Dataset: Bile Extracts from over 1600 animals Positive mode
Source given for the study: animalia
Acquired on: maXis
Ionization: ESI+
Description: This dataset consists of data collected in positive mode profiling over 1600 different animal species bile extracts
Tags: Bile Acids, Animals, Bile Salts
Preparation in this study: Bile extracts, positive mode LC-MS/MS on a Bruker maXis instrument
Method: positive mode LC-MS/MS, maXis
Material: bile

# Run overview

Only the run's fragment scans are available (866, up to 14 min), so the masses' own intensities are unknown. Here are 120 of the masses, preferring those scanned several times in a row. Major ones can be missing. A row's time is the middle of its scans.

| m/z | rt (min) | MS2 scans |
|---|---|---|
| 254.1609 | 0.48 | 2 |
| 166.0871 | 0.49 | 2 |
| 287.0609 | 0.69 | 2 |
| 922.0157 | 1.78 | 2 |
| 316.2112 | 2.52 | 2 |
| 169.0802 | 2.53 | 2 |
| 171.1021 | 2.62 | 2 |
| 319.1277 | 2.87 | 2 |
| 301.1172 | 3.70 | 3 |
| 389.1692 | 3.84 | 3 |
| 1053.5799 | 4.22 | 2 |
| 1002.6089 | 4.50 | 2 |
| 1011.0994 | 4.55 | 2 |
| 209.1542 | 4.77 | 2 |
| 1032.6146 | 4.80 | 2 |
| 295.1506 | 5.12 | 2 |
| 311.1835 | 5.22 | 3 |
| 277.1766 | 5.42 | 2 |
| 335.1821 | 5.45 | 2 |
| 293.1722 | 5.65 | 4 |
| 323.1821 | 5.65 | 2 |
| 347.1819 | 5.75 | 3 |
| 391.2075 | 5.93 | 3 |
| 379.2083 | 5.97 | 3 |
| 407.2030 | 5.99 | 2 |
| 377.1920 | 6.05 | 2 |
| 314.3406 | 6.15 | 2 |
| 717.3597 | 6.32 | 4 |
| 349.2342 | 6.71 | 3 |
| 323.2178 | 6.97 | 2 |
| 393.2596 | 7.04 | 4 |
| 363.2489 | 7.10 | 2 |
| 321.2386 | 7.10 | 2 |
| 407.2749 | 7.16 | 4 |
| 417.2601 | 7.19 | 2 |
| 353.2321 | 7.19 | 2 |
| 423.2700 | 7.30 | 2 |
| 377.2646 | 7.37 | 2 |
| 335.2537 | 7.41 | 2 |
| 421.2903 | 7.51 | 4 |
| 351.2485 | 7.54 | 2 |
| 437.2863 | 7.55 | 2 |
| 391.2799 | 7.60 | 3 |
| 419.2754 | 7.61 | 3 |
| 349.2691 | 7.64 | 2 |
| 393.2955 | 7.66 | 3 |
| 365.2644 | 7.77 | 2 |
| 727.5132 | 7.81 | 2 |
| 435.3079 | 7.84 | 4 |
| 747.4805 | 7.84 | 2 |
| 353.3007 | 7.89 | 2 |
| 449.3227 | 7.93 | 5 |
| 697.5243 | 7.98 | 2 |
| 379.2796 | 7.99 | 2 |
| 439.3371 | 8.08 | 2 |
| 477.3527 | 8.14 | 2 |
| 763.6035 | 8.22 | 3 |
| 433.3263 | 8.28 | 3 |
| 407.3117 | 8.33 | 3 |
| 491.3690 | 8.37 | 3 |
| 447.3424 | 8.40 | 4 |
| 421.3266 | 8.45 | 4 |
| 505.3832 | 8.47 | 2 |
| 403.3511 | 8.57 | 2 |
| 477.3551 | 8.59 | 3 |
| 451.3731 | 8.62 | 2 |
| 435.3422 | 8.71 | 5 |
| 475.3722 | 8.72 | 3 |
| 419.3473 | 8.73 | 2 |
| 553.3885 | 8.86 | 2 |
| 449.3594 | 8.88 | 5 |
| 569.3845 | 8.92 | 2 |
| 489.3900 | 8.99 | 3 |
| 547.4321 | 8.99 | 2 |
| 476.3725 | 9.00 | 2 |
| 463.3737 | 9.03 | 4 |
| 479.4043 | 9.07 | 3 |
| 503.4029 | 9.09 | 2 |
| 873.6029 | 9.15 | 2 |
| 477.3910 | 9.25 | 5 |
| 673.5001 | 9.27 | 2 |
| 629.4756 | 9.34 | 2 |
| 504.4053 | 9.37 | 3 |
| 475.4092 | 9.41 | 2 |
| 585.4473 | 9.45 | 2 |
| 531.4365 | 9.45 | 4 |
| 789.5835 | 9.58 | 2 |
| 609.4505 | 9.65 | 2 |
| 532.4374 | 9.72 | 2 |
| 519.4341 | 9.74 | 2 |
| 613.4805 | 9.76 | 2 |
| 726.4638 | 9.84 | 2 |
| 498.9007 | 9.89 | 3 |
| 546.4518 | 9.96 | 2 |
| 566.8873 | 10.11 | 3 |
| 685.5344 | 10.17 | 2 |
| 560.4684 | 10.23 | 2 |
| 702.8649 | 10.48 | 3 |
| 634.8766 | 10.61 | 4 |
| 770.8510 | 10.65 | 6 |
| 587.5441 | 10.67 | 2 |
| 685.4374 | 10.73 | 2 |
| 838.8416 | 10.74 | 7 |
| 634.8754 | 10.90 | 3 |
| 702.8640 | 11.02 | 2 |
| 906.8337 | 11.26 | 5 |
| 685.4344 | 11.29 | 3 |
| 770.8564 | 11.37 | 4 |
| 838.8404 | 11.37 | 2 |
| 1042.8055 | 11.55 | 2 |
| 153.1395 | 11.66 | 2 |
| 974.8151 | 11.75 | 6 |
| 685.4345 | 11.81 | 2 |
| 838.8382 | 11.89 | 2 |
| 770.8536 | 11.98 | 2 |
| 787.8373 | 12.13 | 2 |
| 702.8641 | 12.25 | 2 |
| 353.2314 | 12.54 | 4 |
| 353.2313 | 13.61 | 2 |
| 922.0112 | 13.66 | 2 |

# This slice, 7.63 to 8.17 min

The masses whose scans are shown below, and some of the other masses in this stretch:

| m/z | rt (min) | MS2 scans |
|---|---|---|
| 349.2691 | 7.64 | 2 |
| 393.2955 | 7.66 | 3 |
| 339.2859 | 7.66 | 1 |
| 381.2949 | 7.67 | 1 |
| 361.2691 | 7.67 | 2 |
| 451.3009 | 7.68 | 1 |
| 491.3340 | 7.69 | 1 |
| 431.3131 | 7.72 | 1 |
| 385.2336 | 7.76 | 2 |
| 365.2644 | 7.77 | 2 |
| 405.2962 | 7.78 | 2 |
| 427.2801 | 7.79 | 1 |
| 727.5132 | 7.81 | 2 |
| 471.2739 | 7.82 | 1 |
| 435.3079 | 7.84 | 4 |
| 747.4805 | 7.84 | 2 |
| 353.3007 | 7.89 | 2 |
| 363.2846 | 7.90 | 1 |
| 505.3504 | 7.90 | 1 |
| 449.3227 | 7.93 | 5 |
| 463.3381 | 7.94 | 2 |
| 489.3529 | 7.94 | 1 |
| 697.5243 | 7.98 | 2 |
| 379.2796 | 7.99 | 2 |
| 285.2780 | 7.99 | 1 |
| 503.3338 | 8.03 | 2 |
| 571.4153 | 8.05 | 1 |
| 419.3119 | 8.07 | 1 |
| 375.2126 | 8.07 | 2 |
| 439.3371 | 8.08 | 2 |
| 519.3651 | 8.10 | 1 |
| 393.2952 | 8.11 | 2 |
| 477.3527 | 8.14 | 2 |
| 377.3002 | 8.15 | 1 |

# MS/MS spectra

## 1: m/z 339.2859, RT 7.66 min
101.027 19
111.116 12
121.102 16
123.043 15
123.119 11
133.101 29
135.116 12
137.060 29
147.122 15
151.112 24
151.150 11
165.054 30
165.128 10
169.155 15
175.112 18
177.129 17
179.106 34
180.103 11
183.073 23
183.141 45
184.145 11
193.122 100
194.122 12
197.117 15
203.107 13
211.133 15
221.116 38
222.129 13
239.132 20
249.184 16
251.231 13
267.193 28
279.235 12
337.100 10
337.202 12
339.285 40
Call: Small ions: 133.101 C10H13+, 121.102 C9H13+, 111.116 C8H15+. No confident formula. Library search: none.

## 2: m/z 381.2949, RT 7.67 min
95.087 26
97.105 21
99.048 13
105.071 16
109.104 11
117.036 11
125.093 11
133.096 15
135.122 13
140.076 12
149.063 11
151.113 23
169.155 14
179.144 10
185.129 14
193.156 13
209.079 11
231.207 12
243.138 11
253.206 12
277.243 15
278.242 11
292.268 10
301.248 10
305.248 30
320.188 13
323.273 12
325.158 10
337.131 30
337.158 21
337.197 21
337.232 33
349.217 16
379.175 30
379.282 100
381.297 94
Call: Ion formula probably C21H42NaO4+. This ion alone may not settle the call.

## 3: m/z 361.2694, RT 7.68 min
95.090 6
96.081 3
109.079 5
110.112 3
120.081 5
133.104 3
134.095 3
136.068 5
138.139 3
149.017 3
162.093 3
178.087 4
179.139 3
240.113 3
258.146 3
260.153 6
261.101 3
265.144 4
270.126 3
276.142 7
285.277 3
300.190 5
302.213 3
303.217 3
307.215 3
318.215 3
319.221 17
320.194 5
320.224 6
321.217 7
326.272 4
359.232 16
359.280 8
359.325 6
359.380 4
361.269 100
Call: Neutral losses: C3H6 to 319.221. Small ions: 120.081 C8H10N+, 96.081 C6H10N+. Commonly read as 120.081 (phenylalanine immonium), though other structures fit. No confident formula. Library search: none.

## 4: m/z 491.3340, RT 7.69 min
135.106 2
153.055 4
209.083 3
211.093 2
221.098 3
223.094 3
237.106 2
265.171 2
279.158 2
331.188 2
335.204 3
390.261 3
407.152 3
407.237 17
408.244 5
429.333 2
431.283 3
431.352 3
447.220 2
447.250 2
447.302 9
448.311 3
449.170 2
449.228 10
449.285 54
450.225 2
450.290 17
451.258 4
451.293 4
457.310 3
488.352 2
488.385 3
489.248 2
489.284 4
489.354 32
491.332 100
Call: Ion formula probably C27H48NaO6+. Class: Fatty Acyls.
Structure candidates for C27H48O6 [M+Na]+, most likely first:
  CCCCCCCC1(CCC2C(O)CC(O)C2CC=CCCCC(=O)OC(C)C)OCCO1 44%
  none of these 56%
Peak formulas, by exact mass:
  153.055 = C8H9O3+
  211.093 = C9H16NaO4+
  223.094 = C10H16NaO4+
  407.237 = C21H36NaO6+
  449.285 = C24H42NaO6+
  491.332 = C27H48NaO6+ precursor

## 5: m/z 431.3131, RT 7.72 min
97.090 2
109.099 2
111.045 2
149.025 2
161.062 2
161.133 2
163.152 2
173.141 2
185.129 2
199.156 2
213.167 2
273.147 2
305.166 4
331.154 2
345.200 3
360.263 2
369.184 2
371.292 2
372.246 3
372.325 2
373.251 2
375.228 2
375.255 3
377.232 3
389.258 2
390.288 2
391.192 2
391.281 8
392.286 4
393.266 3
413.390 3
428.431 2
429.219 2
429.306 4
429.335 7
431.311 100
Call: Neutral losses: C2H4O2 to 371.292. Small ions: 161.133 C12H17+, 111.045 C6H7O2+. No confident formula. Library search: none.

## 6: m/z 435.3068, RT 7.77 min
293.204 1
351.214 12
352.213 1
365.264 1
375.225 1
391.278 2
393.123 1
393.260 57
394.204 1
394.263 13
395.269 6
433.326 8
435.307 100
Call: Neutral losses: C3H6 to 393.260. Formula candidates: C21H43N2O7+ 0.18. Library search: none.

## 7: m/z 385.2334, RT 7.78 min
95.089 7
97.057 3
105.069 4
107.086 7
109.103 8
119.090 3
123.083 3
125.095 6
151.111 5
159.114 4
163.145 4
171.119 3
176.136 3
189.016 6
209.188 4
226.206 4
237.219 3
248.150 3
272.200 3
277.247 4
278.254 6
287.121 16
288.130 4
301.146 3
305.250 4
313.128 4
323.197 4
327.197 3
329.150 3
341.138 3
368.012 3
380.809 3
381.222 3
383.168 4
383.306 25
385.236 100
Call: Small ions: 107.086 C8H11+. No confident formula. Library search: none.

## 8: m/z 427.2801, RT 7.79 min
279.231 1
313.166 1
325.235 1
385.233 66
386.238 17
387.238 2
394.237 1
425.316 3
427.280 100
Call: Neutral losses: C3H6 to 385.233. Formula candidates: C22H39N2O6+ 0.16. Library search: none.

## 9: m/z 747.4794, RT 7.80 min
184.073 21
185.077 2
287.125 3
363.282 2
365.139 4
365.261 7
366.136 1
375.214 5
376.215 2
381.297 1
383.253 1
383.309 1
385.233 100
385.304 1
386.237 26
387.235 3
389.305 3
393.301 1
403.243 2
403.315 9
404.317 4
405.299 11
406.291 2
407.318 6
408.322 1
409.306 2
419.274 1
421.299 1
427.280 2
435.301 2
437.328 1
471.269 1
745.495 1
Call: The ion is C44H68NaO8+. Class: Benzene and substituted derivatives.
Peak formulas, by exact mass:
  385.233 = C22H34NaO4+
  403.315 = C24H44NaO3+
  407.318 = C25H43O4+

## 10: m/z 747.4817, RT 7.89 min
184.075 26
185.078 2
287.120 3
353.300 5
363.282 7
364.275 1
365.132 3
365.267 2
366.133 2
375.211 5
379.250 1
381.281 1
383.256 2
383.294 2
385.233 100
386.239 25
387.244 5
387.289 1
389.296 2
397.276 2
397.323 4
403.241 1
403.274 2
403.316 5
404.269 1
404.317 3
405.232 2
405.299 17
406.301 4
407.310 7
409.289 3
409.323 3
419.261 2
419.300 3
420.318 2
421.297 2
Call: The ion is C44H68NaO8+. Class: Benzene and substituted derivatives.
Peak formulas, by exact mass:
  353.300 = C20H42NaO3+
  403.316 = C24H44NaO3+
  407.310 = C23H44NaO4+

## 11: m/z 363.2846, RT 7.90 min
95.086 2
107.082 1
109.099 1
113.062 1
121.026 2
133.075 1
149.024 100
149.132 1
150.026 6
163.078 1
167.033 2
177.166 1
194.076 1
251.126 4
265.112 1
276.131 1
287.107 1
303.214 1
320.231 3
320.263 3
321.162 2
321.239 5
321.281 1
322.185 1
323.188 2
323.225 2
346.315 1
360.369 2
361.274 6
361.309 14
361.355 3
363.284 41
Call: The ion is C21H40NaO3+. This scan alone may not settle the call.

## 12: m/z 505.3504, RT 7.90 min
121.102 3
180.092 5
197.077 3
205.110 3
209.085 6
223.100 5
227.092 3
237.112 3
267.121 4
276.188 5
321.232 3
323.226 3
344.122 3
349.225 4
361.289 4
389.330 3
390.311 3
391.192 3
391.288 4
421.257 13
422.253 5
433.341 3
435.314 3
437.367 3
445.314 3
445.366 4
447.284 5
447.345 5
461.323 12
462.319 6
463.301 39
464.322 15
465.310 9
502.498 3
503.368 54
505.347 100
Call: Neutral losses: C3H6 to 463.301. Small ions: 121.102 C9H13+. No confident formula. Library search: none.

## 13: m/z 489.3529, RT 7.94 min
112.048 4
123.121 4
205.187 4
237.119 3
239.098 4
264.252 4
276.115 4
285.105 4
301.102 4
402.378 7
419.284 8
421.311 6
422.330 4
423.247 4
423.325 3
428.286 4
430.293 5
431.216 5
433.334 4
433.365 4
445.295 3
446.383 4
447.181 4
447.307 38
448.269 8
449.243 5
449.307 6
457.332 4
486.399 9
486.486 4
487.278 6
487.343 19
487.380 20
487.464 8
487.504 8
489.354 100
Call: Ion formula probably C28H50NaO5+. This ion alone may not settle the call.

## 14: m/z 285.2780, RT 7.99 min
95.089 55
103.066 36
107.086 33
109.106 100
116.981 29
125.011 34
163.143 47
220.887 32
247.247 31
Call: Ion formula probably C18H37O2+. This scan alone may not settle the call.

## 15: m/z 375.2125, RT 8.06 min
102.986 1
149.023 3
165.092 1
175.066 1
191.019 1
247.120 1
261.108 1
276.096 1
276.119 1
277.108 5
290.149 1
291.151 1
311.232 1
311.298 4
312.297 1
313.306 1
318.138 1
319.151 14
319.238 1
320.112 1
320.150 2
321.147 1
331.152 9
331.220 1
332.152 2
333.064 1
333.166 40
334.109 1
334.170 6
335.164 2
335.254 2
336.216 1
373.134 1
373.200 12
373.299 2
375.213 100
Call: Neutral losses: C3H6 to 333.166, C4H8 to 319.151. No confident formula. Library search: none.

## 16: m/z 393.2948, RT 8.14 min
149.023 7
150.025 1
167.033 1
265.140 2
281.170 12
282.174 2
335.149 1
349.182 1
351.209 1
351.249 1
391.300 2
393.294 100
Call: Tentatively Di(2-ethylhexyl) adipate, CCCCC(CC)COC(=O)CCCCC(=O)OCC(CC)CCCC (C22H42O4, [M+Na]+).
Structure candidates for C22H42O4 [M+Na]+, most likely first:
  Di(2-ethylhexyl) adipate, CCCCC(CC)COC(=O)CCCCC(=O)OCC(CC)CCCC 62%
  none of these 38%
Peak formulas, by exact mass:
  265.140 = C13H22NaO4+
  281.170 = C14H26NaO4+
  351.249 = C19H36NaO4+
  393.294 = C22H42NaO4+ precursor

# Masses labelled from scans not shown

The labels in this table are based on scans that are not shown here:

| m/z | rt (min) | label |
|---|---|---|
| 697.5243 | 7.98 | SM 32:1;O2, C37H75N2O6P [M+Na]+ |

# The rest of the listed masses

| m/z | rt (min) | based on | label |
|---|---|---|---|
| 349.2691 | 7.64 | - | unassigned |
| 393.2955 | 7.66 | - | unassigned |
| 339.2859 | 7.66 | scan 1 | unassigned |
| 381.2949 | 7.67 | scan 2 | tentatively C21H42NaO4+ |
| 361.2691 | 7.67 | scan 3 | unassigned |
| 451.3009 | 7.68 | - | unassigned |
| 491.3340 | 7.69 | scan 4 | tentatively C27H48NaO6+ |
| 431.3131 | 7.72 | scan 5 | unassigned |
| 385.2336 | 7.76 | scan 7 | unassigned |
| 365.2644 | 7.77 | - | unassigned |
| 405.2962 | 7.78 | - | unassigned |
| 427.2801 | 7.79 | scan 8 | unassigned |
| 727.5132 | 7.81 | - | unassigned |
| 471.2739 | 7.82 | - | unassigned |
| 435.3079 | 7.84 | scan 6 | unassigned |
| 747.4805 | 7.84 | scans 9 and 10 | C44H68NaO8+ |
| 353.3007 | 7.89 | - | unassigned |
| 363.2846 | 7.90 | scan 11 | probably C21H40NaO3+ |
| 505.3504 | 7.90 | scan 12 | unassigned |
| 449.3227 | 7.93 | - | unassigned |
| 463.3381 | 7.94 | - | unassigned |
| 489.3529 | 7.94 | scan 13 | tentatively C28H50NaO5+ |
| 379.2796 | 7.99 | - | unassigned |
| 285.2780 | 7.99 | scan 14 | tentatively C18H37O2+ |
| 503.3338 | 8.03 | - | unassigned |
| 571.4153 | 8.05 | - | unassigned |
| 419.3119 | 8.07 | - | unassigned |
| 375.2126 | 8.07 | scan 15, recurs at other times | unassigned (perhaps background, or a peak's tail) |
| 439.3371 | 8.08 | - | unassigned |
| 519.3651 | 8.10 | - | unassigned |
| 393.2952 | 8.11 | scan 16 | tentatively Di(2-ethylhexyl) adipate, C22H42O4 [M+Na]+, usually a lab contaminant |
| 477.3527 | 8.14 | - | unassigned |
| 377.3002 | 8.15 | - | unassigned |